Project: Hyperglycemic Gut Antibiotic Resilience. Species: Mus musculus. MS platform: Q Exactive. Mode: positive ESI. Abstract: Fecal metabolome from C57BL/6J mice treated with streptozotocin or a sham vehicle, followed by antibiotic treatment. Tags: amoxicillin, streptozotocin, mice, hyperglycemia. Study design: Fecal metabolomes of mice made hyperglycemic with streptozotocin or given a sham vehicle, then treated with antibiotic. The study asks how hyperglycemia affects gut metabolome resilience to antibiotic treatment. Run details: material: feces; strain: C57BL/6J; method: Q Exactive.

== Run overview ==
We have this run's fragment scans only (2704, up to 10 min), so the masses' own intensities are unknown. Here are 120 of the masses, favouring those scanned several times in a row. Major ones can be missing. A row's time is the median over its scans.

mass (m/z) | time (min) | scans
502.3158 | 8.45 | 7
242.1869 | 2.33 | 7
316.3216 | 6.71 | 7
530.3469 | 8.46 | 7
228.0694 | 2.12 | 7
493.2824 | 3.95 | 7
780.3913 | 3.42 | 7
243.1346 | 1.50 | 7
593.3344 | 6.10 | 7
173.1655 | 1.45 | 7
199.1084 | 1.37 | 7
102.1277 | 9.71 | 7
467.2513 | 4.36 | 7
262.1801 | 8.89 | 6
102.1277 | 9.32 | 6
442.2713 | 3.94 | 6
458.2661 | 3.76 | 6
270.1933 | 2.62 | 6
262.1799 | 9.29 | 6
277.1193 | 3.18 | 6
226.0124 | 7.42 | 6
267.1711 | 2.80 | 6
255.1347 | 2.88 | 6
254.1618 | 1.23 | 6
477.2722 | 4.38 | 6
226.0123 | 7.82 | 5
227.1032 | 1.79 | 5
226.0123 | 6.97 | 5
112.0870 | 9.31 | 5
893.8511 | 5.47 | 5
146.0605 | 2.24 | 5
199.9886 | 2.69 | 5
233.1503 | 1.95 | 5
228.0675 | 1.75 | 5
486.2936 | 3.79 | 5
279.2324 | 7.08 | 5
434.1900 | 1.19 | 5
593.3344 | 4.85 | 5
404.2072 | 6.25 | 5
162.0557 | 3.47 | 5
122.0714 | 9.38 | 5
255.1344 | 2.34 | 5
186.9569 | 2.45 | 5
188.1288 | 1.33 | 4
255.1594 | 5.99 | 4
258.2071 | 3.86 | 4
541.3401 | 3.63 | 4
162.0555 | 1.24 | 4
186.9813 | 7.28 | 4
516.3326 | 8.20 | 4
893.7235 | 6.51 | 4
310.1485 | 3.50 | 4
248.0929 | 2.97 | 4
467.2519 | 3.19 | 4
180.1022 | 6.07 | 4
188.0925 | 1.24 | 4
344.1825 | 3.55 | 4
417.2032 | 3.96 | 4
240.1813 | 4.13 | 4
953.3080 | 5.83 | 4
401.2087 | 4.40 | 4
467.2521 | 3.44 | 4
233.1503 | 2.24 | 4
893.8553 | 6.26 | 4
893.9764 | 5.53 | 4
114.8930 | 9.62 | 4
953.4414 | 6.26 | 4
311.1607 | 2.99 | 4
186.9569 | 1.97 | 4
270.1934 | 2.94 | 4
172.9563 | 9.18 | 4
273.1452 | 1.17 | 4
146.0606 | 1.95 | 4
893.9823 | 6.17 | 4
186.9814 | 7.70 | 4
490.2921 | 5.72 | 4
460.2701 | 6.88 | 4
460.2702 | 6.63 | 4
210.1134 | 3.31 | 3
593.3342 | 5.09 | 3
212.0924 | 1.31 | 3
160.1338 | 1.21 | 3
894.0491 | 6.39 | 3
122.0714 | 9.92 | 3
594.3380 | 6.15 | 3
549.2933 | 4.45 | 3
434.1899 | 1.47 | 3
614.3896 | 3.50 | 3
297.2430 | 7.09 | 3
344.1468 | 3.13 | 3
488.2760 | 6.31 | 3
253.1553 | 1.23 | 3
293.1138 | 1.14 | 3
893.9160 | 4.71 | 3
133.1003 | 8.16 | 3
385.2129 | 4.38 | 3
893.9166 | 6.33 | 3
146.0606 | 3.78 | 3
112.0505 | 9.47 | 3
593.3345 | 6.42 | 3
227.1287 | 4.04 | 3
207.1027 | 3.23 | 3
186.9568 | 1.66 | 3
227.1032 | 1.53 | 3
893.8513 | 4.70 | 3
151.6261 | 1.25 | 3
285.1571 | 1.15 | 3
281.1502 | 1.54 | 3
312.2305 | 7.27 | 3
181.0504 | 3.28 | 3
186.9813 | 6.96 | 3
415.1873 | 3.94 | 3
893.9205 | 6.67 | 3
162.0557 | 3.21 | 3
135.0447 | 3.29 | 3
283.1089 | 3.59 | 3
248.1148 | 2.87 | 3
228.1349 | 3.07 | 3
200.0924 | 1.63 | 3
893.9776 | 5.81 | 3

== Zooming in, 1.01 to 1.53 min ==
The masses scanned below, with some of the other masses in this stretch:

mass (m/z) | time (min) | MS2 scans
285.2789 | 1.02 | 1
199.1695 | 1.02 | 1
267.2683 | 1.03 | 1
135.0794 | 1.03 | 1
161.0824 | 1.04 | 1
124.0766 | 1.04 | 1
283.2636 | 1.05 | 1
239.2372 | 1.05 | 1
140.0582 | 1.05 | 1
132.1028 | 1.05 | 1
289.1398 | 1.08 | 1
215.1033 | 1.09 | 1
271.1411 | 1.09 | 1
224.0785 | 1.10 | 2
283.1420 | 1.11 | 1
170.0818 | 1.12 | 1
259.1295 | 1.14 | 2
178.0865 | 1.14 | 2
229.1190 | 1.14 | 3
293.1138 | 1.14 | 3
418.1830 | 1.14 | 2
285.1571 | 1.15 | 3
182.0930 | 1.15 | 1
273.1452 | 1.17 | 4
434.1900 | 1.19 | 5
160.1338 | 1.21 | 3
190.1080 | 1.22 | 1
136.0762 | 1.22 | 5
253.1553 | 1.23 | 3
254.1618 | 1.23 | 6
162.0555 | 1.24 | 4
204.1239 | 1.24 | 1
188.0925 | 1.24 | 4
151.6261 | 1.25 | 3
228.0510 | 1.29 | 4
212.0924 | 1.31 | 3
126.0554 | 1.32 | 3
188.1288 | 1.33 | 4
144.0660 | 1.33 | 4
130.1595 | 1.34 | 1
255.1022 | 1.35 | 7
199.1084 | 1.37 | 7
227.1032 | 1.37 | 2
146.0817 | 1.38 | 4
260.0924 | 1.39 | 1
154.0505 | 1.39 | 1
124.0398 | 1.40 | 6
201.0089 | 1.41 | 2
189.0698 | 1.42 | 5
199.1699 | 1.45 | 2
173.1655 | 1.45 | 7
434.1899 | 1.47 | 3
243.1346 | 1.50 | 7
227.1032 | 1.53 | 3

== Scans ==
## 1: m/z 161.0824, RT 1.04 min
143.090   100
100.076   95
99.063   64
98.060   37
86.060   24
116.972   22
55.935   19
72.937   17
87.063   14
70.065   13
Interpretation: Composition C8H9N4+; not identified further. This scan alone may not settle the call. Some main peaks are unassigned, so the spectrum may be mixed.

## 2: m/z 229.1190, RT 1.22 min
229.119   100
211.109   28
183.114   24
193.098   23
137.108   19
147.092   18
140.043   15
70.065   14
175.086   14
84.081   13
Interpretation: Composition C10H17N2O4+; not identified further. This scan alone may not settle the call. Estimated probability 0.98.
Peak formulas, by exact mass: m/z 229.119 C10H17N2O4+ (precursor); m/z 211.109 C10H15N2O3+ (H2O lost); m/z 193.098 C10H13N2O2+ (2 H2O lost); m/z 183.114 C9H15N2O2+ (CH2O2 lost); m/z 175.086 C10H11N2O+ (3 H2O lost); m/z 147.092 C9H11N2+; m/z 137.108 C8H13N2+ (C2H4O4 lost); m/z 84.081 C5H10N+; m/z 70.065 C4H8N+

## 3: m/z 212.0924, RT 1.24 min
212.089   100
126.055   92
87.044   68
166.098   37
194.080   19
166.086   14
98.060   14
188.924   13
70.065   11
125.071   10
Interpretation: Neutral losses: CH2O2 to 166.086. By mass alone: 126.055 C6H8NO2+, 98.060 C5H8NO+, 87.044 C4H7O2+, 70.065 C4H8N+.

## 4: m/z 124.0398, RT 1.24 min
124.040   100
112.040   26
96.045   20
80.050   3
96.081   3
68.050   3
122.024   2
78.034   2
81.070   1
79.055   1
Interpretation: Composition C6H6NO2+; not identified further. Estimated probability 1.00.
Peak formulas, by exact mass: m/z 124.040 C6H6NO2+ (precursor); m/z 96.045 C5H6NO+ (CO lost); m/z 80.050 C5H6N+ (CO2 lost); m/z 78.034 C5H4N+ (CH2O2 lost); m/z 68.050 C4H6N+ (C2O2 lost)

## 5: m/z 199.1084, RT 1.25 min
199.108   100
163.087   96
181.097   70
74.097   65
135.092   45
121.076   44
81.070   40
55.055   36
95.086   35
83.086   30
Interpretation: Likely formula C9H14N2O3 ([M+H]+, ion C9H15N2O3+). Estimated probability 0.94.
Possible structures for C9H14N2O3 [M+H]+ (probability): 2-Methyl-3-(2',3',4'-trihydroxybutyl)pyrazine, Cc1nccnc1CC(O)C(O)CO 0.42; 1-(6-methylpyrazin-2-yl)butane-1,2,4-triol, Cc1cncc(C(O)C(O)CCO)n1 0.05; none of these 0.53
Peak formulas, by exact mass: m/z 199.108 C9H15N2O3+ (precursor); m/z 181.097 C9H13N2O2+ (H2O lost); m/z 163.087 C9H11N2O+ (2 H2O lost); m/z 135.092 C8H11N2+ (CH2O2 + H2O lost); m/z 121.076 C7H9N2+ (C2H6O3 lost); m/z 95.086 C7H11+; m/z 83.086 C6H11+; m/z 81.070 C6H9+; m/z 74.097 C4H12N+; m/z 55.055 C4H7+

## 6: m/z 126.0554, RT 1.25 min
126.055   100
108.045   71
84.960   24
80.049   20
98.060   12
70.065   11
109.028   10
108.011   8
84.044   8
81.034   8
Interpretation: Likely formula C6H7NO2 ([M+H]+, ion C6H8NO2+). Estimated probability 0.92.
Possible structures for C6H7NO2 [M+H]+ (probability): 4-Aminocatechol, Nc1ccc(O)c(O)c1 0.07; 3-aminobenzene-1,2-diol, Nc1cccc(O)c1O 0.03; 4-aminobenzene-1,3-diol, Nc1ccc(O)cc1O 0.03; none of these 0.87
Peak formulas, by exact mass: m/z 126.055 C6H8NO2+ (precursor); m/z 109.028 C6H5O2+ (NH3 lost); m/z 108.045 C6H6NO+ (H2O lost); m/z 98.060 C5H8NO+ (CO lost); m/z 84.044 C4H6NO+ (C2H2O lost); m/z 81.034 C5H5O+ (CH3NO lost); m/z 80.049 C5H6N+ (CH2O2 lost); m/z 70.065 C4H8N+ (C2O2 lost)

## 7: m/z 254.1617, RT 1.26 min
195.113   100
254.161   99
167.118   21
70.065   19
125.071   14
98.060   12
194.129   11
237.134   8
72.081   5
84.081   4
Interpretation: Composition C11H20N5O2+; not identified further. Estimated probability 1.00. Class: Carboxylic acids and derivatives.
Peak formulas, by exact mass: m/z 254.161 C11H20N5O2+ (precursor); m/z 237.134 C11H17N4O2+ (NH3 lost); m/z 195.113 C10H15N2O2+ (CH5N3 lost); m/z 194.129 C10H16N3O+ (CH4N2O lost); m/z 167.118 C9H15N2O+ (C2H5N3O lost); m/z 125.071 C6H9N2O+; m/z 98.060 C5H8NO+; m/z 84.081 C5H10N+; m/z 72.081 C4H10N+; m/z 70.065 C4H8N+

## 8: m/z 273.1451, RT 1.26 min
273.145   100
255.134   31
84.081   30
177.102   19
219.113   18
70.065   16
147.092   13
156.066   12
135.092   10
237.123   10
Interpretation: Likely formula C12H20N2O5 ([M+H]+, ion C12H21N2O5+). Estimated probability 0.96. Class: Diazines.
Possible structures for C12H20N2O5 [M+H]+ (probability): 4-[5-(3,4-dihydroxybutyl)pyrazin-2-yl]butane-1,2,3-triol, OCC(O)CCc1cnc(CC(O)C(O)CO)cn1 0.26; none of these 0.74
Peak formulas, by exact mass: m/z 273.145 C12H21N2O5+ (precursor); m/z 255.134 C12H19N2O4+ (H2O lost); m/z 237.123 C12H17N2O3+ (2 H2O lost); m/z 219.113 C12H15N2O2+ (3 H2O lost); m/z 177.102 C10H13N2O+; m/z 156.066 C7H10NO3+; m/z 147.092 C9H11N2+; m/z 135.092 C8H11N2+; m/z 84.081 C5H10N+; m/z 70.065 C4H8N+

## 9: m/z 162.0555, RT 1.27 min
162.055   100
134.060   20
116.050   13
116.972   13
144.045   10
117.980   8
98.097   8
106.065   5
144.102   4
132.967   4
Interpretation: Composition C9H8NO2+; not identified further. This scan alone may not settle the call. Estimated probability 0.95.
Possible structures for C9H7NO2 [M+H]+ (probability): 7-Methylisatin, Cc1cccc2c1NC(=O)C2=O 0.08; quinoline-2,6-diol, Oc1ccc2nc(O)ccc2c1 0.04; 2,8-Quinolinediol, O=c1ccc2cccc(O)c2[nH]1 0.04; 5-Methylisatin, Cc1ccc2c(c1)C(=O)C(=O)N2 0.03; 4-methyl-1H-indole-2,3-dione, Cc1cccc2c1C(=O)C(=O)N2 0.03; none of these 0.78
Peak formulas, by exact mass: m/z 162.055 C9H8NO2+ (precursor); m/z 144.045 C9H6NO+ (H2O lost); m/z 134.060 C8H8NO+ (CO lost); m/z 116.050 C8H6N+ (CH2O2 lost); m/z 106.065 C7H8N+ (C2O2 lost)

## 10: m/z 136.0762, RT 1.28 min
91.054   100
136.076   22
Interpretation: Composition C8H10NO+; not identified further. Estimated probability 1.00. Class: Benzene and substituted derivatives.
Peak formulas, by exact mass: m/z 136.076 C8H10NO+ (precursor); m/z 91.054 C7H7+ (CH3NO lost)

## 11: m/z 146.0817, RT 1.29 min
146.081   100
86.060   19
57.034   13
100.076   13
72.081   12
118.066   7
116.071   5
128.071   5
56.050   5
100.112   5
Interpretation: Likely formula C6H11NO3 ([M+H]+, ion C6H12NO3+). Estimated probability 0.76.
Peak formulas, by exact mass: m/z 146.081 C6H12NO3+ (precursor); m/z 128.071 C6H10NO2+ (H2O lost); m/z 116.071 C5H10NO2+ (CH2O lost); m/z 100.076 C5H10NO+ (CH2O2 lost); m/z 86.060 C4H8NO+ (C2H4O2 lost); m/z 72.081 C4H10N+ (C2H2O3 lost); m/z 57.034 C3H5O+ (C3H7NO2 lost); m/z 56.050 C3H6N+ (C3H6O3 lost)

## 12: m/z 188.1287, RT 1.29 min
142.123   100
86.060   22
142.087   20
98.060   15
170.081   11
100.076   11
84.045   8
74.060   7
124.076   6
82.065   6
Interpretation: Likely formula C9H17NO3 ([M+H]+, ion C9H18NO3+). Estimated probability 0.97. Class: Carboxylic acids and derivatives.
Possible structures for C9H17NO3 [M+H]+ (probability): 4-methyl-2-(2-oxopropylamino)pentanoic acid, CC(=O)CNC(CC(C)C)C(=O)O 0.20; 3-methyl-2-(2-oxopropylamino)pentanoic acid, CCC(C)C(NCC(C)=O)C(=O)O 0.05; none of these 0.75
Peak formulas, by exact mass: m/z 142.123 C8H16NO+ (CH2O2 lost); m/z 142.087 C7H12NO2+ (C2H6O lost); m/z 124.076 C7H10NO+; m/z 100.076 C5H10NO+ (C4H8O2 lost); m/z 98.060 C5H8NO+ (C4H10O2 lost); m/z 86.060 C4H8NO+; m/z 84.045 C4H6NO+; m/z 82.065 C5H8N+; m/z 74.060 C3H8NO+

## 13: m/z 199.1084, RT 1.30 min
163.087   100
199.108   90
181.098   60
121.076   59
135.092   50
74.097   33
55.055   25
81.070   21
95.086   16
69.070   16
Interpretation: Likely formula C9H14N2O3 ([M+H]+, ion C9H15N2O3+). Estimated probability 0.92.
Possible structures for C9H14N2O3 [M+H]+ (probability): 2-Methyl-3-(2',3',4'-trihydroxybutyl)pyrazine, Cc1nccnc1CC(O)C(O)CO 0.28; 4-(6-methylpyrazin-2-yl)butane-1,2,3-triol, Cc1cncc(CC(O)C(O)CO)n1 0.12; none of these 0.60
Peak formulas, by exact mass: m/z 199.108 C9H15N2O3+ (precursor); m/z 181.098 C9H13N2O2+ (H2O lost); m/z 163.087 C9H11N2O+ (2 H2O lost); m/z 135.092 C8H11N2+ (CH2O2 + H2O lost); m/z 121.076 C7H9N2+ (C2H6O3 lost); m/z 95.086 C7H11+; m/z 81.070 C6H9+; m/z 74.097 C4H12N+; m/z 69.070 C5H9+; m/z 55.055 C4H7+

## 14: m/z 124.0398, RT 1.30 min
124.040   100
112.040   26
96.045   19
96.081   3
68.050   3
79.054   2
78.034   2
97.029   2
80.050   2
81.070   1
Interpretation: Composition C6H6NO2+; not identified further. Estimated probability 1.00.
Peak formulas, by exact mass: m/z 124.040 C6H6NO2+ (precursor); m/z 97.029 C5H5O2+ (HCN lost); m/z 96.045 C5H6NO+ (CO lost); m/z 80.050 C5H6N+ (CO2 lost); m/z 78.034 C5H4N+ (CH2O2 lost); m/z 68.050 C4H6N+ (C2O2 lost)

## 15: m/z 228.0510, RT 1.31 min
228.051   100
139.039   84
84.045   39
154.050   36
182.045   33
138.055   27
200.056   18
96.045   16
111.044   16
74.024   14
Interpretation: Composition C9H10NO6+; not identified further. Estimated probability 0.99. Class: Carboxylic acids and derivatives.
Peak formulas, by exact mass: m/z 228.051 C9H10NO6+ (precursor); m/z 200.056 C8H10NO5+ (CO lost); m/z 182.045 C8H8NO4+ (CH2O2 lost); m/z 154.050 C7H8NO3+ (C2H2O3 lost); m/z 139.039 C7H7O3+ (C2H3NO3 lost); m/z 138.055 C7H8NO2+ (C2H2O4 lost); m/z 111.044 C6H7O2+; m/z 96.045 C5H6NO+; m/z 84.045 C4H6NO+; m/z 74.024 C2H4NO2+

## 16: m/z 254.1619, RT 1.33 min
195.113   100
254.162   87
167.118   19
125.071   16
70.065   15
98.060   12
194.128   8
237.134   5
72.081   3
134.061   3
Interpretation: Composition C11H20N5O2+; not identified further. Estimated probability 1.00. Class: Carboxylic acids and derivatives.
Peak formulas, by exact mass: m/z 254.162 C11H20N5O2+ (precursor); m/z 195.113 C10H15N2O2+ (CH5N3 lost); m/z 194.128 C10H16N3O+ (CH4N2O lost); m/z 167.118 C9H15N2O+ (C2H5N3O lost); m/z 125.071 C6H9N2O+; m/z 98.060 C5H8NO+; m/z 70.065 C4H8N+

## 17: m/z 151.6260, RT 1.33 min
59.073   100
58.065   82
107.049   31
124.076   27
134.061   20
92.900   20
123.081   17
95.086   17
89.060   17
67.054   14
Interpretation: Not annotated.

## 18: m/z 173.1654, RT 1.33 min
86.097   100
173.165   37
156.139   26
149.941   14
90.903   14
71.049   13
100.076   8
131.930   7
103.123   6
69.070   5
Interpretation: Likely formula C9H20N2O ([M+H]+, ion C9H21N2O+). Estimated probability 0.99. Class: Carboximidic acids and derivatives.
Peak formulas, by exact mass: m/z 173.165 C9H21N2O+ (precursor); m/z 156.139 C9H18NO+ (NH3 lost); m/z 103.123 C5H15N2+ (C4H6O lost); m/z 100.076 C5H10NO+ (C4H11N lost); m/z 86.097 C5H12N+ (C4H9NO lost); m/z 71.049 C4H7O+; m/z 69.070 C5H9+

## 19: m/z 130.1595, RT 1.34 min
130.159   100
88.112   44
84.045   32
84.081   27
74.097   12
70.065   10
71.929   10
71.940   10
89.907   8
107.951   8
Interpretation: Tentative composition C8H20N+.

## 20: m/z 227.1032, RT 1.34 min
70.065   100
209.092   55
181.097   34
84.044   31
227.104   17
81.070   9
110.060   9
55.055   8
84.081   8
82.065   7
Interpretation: [M+H]+ of C10H14N2O4; a weak lead is Cyclo(Pro-Glu), O=C(O)CCC1NC(=O)C2CCCN2C1=O or something close to it. Estimated probability 0.69. Class: Carboxylic acids and derivatives.
Peak formulas, by exact mass: m/z 227.104 C10H15N2O4+ (precursor); m/z 209.092 C10H13N2O3+ (H2O lost); m/z 181.097 C9H13N2O2+ (CH2O2 lost); m/z 110.060 C6H8NO+; m/z 84.081 C5H10N+; m/z 84.044 C4H6NO+; m/z 82.065 C5H8N+; m/z 81.070 C6H9+; m/z 70.065 C4H8N+; m/z 55.055 C4H7+

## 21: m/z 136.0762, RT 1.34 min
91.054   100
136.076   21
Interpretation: Composition C8H10NO+; not identified further. Estimated probability 1.00.
Peak formulas, by exact mass: m/z 136.076 C8H10NO+ (precursor); m/z 91.054 C7H7+ (CH3NO lost)

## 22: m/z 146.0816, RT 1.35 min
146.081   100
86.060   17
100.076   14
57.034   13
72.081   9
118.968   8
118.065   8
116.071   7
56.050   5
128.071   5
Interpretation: Likely formula C6H11NO3 ([M+H]+, ion C6H12NO3+). Estimated probability 0.76.
Peak formulas, by exact mass: m/z 146.081 C6H12NO3+ (precursor); m/z 128.071 C6H10NO2+ (H2O lost); m/z 116.071 C5H10NO2+ (CH2O lost); m/z 100.076 C5H10NO+ (CH2O2 lost); m/z 86.060 C4H8NO+ (C2H4O2 lost); m/z 72.081 C4H10N+ (C2H2O3 lost); m/z 57.034 C3H5O+ (C3H7NO2 lost); m/z 56.050 C3H6N+ (C3H6O3 lost)

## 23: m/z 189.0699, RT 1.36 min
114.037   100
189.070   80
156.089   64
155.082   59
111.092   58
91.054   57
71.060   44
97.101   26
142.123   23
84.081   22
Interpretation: Neutral losses: H2S to 155.082, C2H5NO2 to 114.037. By mass alone: 155.082 C7H11N2O2+, 111.092 C6H11N2+, 97.101 C7H13+, 84.081 C5H10N+, 71.060 C3H7N2+. Often a marker: 84.081 (lysine or pipecolate immonium); isomers are possible. Formula candidates: C7H13N2O2S+, score 0.40.

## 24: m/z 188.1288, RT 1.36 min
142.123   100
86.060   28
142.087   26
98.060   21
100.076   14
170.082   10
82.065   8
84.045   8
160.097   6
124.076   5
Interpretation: Likely formula C9H17NO3 ([M+H]+, ion C9H18NO3+). Estimated probability 0.97. Class: Carboxylic acids and derivatives.
Possible structures for C9H17NO3 [M+H]+ (probability): 4-methyl-2-(2-oxopropylamino)pentanoic acid, CC(=O)CNC(CC(C)C)C(=O)O 0.20; 3-methyl-2-(2-oxopropylamino)pentanoic acid, CCC(C)C(NCC(C)=O)C(=O)O 0.05; none of these 0.75
Peak formulas, by exact mass: m/z 160.097 C7H14NO3+ (C2H4 lost); m/z 142.123 C8H16NO+ (CH2O2 lost); m/z 142.087 C7H12NO2+ (C2H6O lost); m/z 124.076 C7H10NO+; m/z 100.076 C5H10NO+ (C4H8O2 lost); m/z 98.060 C5H8NO+ (C4H10O2 lost); m/z 86.060 C4H8NO+; m/z 84.045 C4H6NO+; m/z 82.065 C5H8N+

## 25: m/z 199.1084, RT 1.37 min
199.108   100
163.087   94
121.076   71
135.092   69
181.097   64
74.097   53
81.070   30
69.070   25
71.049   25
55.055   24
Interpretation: Likely formula C9H14N2O3 ([M+H]+, ion C9H15N2O3+). Estimated probability 0.92.
Possible structures for C9H14N2O3 [M+H]+ (probability): 2-Methyl-3-(2',3',4'-trihydroxybutyl)pyrazine, Cc1nccnc1CC(O)C(O)CO 0.28; 4-(6-methylpyrazin-2-yl)butane-1,2,3-triol, Cc1cncc(CC(O)C(O)CO)n1 0.12; none of these 0.60
Peak formulas, by exact mass: m/z 199.108 C9H15N2O3+ (precursor); m/z 181.097 C9H13N2O2+ (H2O lost); m/z 163.087 C9H11N2O+ (2 H2O lost); m/z 135.092 C8H11N2+ (CH2O2 + H2O lost); m/z 121.076 C7H9N2+ (C2H6O3 lost); m/z 81.070 C6H9+; m/z 74.097 C4H12N+; m/z 71.049 C4H7O+; m/z 69.070 C5H9+; m/z 55.055 C4H7+

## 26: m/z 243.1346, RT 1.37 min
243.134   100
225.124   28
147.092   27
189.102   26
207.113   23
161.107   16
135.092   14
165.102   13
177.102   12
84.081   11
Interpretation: Likely formula C11H18N2O4 ([M+H]+, ion C11H19N2O4+). Estimated probability 0.96. Class: Diazines.
Peak formulas, by exact mass: m/z 243.134 C11H19N2O4+ (precursor); m/z 225.124 C11H17N2O3+ (H2O lost); m/z 207.113 C11H15N2O2+ (2 H2O lost); m/z 189.102 C11H13N2O+ (3 H2O lost); m/z 177.102 C10H13N2O+; m/z 165.102 C9H13N2O+ (C2H6O3 lost); m/z 161.107 C10H13N2+; m/z 147.092 C9H11N2+; m/z 135.092 C8H11N2+; m/z 84.081 C5H10N+

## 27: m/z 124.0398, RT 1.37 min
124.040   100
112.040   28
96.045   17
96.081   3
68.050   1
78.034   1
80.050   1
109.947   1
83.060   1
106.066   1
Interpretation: Composition C6H6NO2+; not identified further. Estimated probability 1.00.
Peak formulas, by exact mass: m/z 124.040 C6H6NO2+ (precursor); m/z 96.045 C5H6NO+ (CO lost); m/z 78.034 C5H4N+ (CH2O2 lost); m/z 68.050 C4H6N+ (C2O2 lost)

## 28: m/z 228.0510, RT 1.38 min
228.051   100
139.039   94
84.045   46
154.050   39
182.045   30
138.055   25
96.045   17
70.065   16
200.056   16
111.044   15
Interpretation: Tentative composition C9H10NO6+. Estimated probability 0.76.
Peak formulas, by exact mass: m/z 228.051 C9H10NO6+ (precursor); m/z 200.056 C8H10NO5+ (CO lost); m/z 182.045 C8H8NO4+ (CH2O2 lost); m/z 154.050 C7H8NO3+ (C2H2O3 lost); m/z 139.039 C7H7O3+ (C2H3NO3 lost); m/z 138.055 C7H8NO2+ (C2H2O4 lost); m/z 111.044 C6H7O2+; m/z 96.045 C5H6NO+; m/z 84.045 C4H6NO+

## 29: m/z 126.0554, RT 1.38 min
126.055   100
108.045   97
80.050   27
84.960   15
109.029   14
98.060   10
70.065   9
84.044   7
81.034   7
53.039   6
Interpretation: Composition C6H8NO2+; not identified further. Estimated probability 1.00.
Peak formulas, by exact mass: m/z 126.055 C6H8NO2+ (precursor); m/z 109.029 C6H5O2+ (NH3 lost); m/z 108.045 C6H6NO+ (H2O lost); m/z 98.060 C5H8NO+ (CO lost); m/z 84.044 C4H6NO+ (C2H2O lost); m/z 81.034 C5H5O+ (CH3NO lost); m/z 80.050 C5H6N+ (CH2O2 lost); m/z 70.065 C4H8N+ (C2O2 lost); m/z 53.039 C4H5+ (C2H3NO2 lost)

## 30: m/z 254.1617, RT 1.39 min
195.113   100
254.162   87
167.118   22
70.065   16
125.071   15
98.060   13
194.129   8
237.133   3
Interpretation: Composition C11H20N5O2+; not identified further. Estimated probability 1.00. Class: Carboxylic acids and derivatives.
Peak formulas, by exact mass: m/z 254.162 C11H20N5O2+ (precursor); m/z 195.113 C10H15N2O2+ (CH5N3 lost); m/z 194.129 C10H16N3O+ (CH4N2O lost); m/z 167.118 C9H15N2O+ (C2H5N3O lost); m/z 125.071 C6H9N2O+; m/z 98.060 C5H8NO+; m/z 70.065 C4H8N+

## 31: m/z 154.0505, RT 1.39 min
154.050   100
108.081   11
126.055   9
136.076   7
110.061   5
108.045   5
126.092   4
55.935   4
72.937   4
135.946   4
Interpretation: Likely formula C7H7NO3 ([M+H]+, ion C7H8NO3+).

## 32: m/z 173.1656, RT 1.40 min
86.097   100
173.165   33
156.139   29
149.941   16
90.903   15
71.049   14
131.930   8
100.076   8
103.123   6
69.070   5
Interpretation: Likely formula C9H20N2O ([M+H]+, ion C9H21N2O+). Estimated probability 0.99. Class: Carboximidic acids and derivatives.
Peak formulas, by exact mass: m/z 173.165 C9H21N2O+ (precursor); m/z 156.139 C9H18NO+ (NH3 lost); m/z 103.123 C5H15N2+ (C4H6O lost); m/z 100.076 C5H10NO+ (C4H11N lost); m/z 86.097 C5H12N+ (C4H9NO lost); m/z 71.049 C4H7O+; m/z 69.070 C5H9+

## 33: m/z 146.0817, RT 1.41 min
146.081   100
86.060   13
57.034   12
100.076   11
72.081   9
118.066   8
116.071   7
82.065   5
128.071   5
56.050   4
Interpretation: Likely formula C6H11NO3 ([M+H]+, ion C6H12NO3+). Estimated probability 0.77.
Peak formulas, by exact mass: m/z 146.081 C6H12NO3+ (precursor); m/z 128.071 C6H10NO2+ (H2O lost); m/z 116.071 C5H10NO2+ (CH2O lost); m/z 100.076 C5H10NO+ (CH2O2 lost); m/z 86.060 C4H8NO+ (C2H4O2 lost); m/z 82.065 C5H8N+ (CH2O2 + H2O lost); m/z 72.081 C4H10N+ (C2H2O3 lost); m/z 57.034 C3H5O+ (C3H7NO2 lost); m/z 56.050 C3H6N+ (C3H6O3 lost)

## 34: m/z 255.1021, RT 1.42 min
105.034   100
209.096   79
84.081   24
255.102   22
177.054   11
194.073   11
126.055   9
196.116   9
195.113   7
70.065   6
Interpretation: Neutral losses: CH2O2 to 209.096, C6H6 to 177.054. By mass alone: 84.081 C5H10N+, 70.065 C4H8N+. Often a marker: 84.081 (lysine or pipecolate immonium); isomers are possible.

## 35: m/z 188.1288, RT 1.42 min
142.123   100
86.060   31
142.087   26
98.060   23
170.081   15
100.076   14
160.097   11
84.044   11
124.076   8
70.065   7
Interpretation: Likely formula C9H17NO3 ([M+H]+, ion C9H18NO3+). Estimated probability 0.97. Class: Carboxylic acids and derivatives.
Possible structures for C9H17NO3 [M+H]+ (probability): 4-methyl-2-(2-oxopropylamino)pentanoic acid, CC(=O)CNC(CC(C)C)C(=O)O 0.20; 3-methyl-2-(2-oxopropylamino)pentanoic acid, CCC(C)C(NCC(C)=O)C(=O)O 0.05; none of these 0.75
Peak formulas, by exact mass: m/z 160.097 C7H14NO3+ (C2H4 lost); m/z 142.123 C8H16NO+ (CH2O2 lost); m/z 142.087 C7H12NO2+ (C2H6O lost); m/z 124.076 C7H10NO+; m/z 100.076 C5H10NO+ (C4H8O2 lost); m/z 98.060 C5H8NO+ (C4H10O2 lost); m/z 86.060 C4H8NO+; m/z 84.044 C4H6NO+; m/z 70.065 C4H8N+

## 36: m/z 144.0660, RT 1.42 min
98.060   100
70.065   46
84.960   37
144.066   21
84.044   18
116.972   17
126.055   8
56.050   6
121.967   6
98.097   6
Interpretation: Composition C6H10NO3+; not identified further. Estimated probability 0.99. Class: Carboxylic acids and derivatives.
Peak formulas, by exact mass: m/z 144.066 C6H10NO3+ (precursor); m/z 126.055 C6H8NO2+ (H2O lost); m/z 98.060 C5H8NO+ (CH2O2 lost); m/z 84.044 C4H6NO+ (C2H4O2 lost); m/z 70.065 C4H8N+ (C2H2O3 lost); m/z 56.050 C3H6N+ (C3H4O3 lost)

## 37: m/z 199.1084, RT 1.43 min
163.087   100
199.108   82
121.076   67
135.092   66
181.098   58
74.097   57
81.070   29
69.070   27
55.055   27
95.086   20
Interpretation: Likely formula C9H14N2O3 ([M+H]+, ion C9H15N2O3+). Estimated probability 0.92.
Possible structures for C9H14N2O3 [M+H]+ (probability): 2-Methyl-3-(2',3',4'-trihydroxybutyl)pyrazine, Cc1nccnc1CC(O)C(O)CO 0.28; 4-(6-methylpyrazin-2-yl)butane-1,2,3-triol, Cc1cncc(CC(O)C(O)CO)n1 0.12; none of these 0.60
Peak formulas, by exact mass: m/z 199.108 C9H15N2O3+ (precursor); m/z 181.098 C9H13N2O2+ (H2O lost); m/z 163.087 C9H11N2O+ (2 H2O lost); m/z 135.092 C8H11N2+ (CH2O2 + H2O lost); m/z 121.076 C7H9N2+ (C2H6O3 lost); m/z 95.086 C7H11+; m/z 81.070 C6H9+; m/z 74.097 C4H12N+; m/z 69.070 C5H9+; m/z 55.055 C4H7+

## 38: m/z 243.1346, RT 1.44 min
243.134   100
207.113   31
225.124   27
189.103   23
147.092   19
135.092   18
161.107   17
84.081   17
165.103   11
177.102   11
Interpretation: Likely formula C11H18N2O4 ([M+H]+, ion C11H19N2O4+). Estimated probability 0.97. Class: Diazines.
Peak formulas, by exact mass: m/z 243.134 C11H19N2O4+ (precursor); m/z 225.124 C11H17N2O3+ (H2O lost); m/z 207.113 C11H15N2O2+ (2 H2O lost); m/z 189.103 C11H13N2O+ (3 H2O lost); m/z 177.102 C10H13N2O+; m/z 165.103 C9H13N2O+ (C2H6O3 lost); m/z 161.107 C10H13N2+; m/z 147.092 C9H11N2+; m/z 135.092 C8H11N2+; m/z 84.081 C5H10N+

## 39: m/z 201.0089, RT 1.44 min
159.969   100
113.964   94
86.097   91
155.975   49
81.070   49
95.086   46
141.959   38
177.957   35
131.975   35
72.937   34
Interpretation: Probably not a sample metabolite as such: iron adduct ion, FeC6H11NO3+. This scan alone may not settle the call. Estimated probability 0.94.

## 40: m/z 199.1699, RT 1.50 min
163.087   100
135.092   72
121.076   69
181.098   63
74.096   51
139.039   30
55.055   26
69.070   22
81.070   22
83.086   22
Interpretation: Likely formula C12H22O2 ([M+H]+, ion C12H23O2+). Some main peaks are unassigned, so the spectrum may be mixed.

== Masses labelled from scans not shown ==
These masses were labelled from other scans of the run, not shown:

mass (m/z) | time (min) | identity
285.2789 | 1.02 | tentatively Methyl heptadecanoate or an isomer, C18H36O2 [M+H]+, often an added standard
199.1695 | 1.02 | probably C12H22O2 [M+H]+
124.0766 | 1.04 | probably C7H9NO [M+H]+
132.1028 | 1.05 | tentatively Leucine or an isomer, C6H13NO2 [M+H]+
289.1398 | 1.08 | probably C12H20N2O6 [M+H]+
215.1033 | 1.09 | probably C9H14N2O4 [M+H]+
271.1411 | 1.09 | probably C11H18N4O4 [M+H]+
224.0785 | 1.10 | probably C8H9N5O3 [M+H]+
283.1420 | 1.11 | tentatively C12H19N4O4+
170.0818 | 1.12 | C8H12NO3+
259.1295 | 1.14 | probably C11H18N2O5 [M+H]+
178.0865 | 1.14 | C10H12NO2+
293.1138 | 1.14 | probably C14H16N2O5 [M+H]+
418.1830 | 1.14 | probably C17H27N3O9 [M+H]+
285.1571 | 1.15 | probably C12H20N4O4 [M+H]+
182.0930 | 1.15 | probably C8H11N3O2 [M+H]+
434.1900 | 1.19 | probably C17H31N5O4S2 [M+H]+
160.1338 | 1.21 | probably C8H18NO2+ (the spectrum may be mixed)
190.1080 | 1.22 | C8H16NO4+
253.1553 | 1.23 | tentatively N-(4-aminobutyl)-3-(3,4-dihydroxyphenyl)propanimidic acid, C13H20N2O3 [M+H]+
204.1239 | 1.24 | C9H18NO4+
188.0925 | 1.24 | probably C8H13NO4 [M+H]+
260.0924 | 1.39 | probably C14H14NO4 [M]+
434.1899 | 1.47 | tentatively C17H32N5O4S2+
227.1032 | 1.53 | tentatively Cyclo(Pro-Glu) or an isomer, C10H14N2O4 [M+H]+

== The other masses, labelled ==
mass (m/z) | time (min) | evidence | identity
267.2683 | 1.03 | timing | probably [M+H-H2O]+ of the molecule that gives 285.2789 (tentatively Methyl heptadecanoate or an isomer), often an added standard
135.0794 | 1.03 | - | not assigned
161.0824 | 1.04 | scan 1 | probably C8H9N4+ (the spectrum may be mixed)
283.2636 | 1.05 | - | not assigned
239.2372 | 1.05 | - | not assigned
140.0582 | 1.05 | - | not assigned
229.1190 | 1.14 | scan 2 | probably C10H17N2O4+
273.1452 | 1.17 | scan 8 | probably C12H20N2O5 [M+H]+
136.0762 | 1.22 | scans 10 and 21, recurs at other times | C8H10NO+ (perhaps background, or a peak's tail)
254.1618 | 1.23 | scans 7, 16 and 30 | C11H20N5O2+
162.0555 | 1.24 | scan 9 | probably C9H8NO2+
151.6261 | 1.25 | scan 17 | not assigned
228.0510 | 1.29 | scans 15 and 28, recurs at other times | C9H10NO6+ (perhaps background, or a peak's tail)
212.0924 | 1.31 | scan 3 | not assigned
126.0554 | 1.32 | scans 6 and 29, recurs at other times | probably C6H7NO2 [M+H]+ (perhaps background, or a peak's tail)
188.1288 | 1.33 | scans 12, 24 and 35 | probably C9H17NO3 [M+H]+
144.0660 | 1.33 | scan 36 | C6H10NO3+
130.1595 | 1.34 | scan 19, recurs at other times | tentatively C8H20N+ (perhaps background, or a peak's tail)
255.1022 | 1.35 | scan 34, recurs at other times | not assigned (perhaps background, or a peak's tail)
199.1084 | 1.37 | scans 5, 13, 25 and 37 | probably C9H14N2O3 [M+H]+
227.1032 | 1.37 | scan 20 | tentatively Cyclo(Pro-Glu) or an isomer, C10H14N2O4 [M+H]+
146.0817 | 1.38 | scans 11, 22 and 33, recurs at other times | probably C6H11NO3 [M+H]+ (perhaps background, or a peak's tail)
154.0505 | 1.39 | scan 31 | probably C7H7NO3 [M+H]+
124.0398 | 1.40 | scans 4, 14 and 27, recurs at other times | C6H6NO2+ (perhaps background, or a peak's tail)
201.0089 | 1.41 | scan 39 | probably an iron adduct ion
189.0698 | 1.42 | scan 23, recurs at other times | not assigned (perhaps background, or a peak's tail)
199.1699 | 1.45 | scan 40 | probably C12H22O2 [M+H]+ (the spectrum may be mixed)
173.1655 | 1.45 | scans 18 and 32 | probably C9H20N2O [M+H]+
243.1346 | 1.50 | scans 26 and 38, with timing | probably C11H18N2O4 [M+H]+, though it may just be [M+2Na-H]+ of the molecule that gives 199.1699 (C12H22O2)

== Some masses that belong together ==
- At 1.02 min, 2 masses probably come from one molecule, tentatively Methyl heptadecanoate or an isomer (C18H36O2), often an added standard: 285.2789 [M+H]+ and 267.2683 [M+H-H2O]+.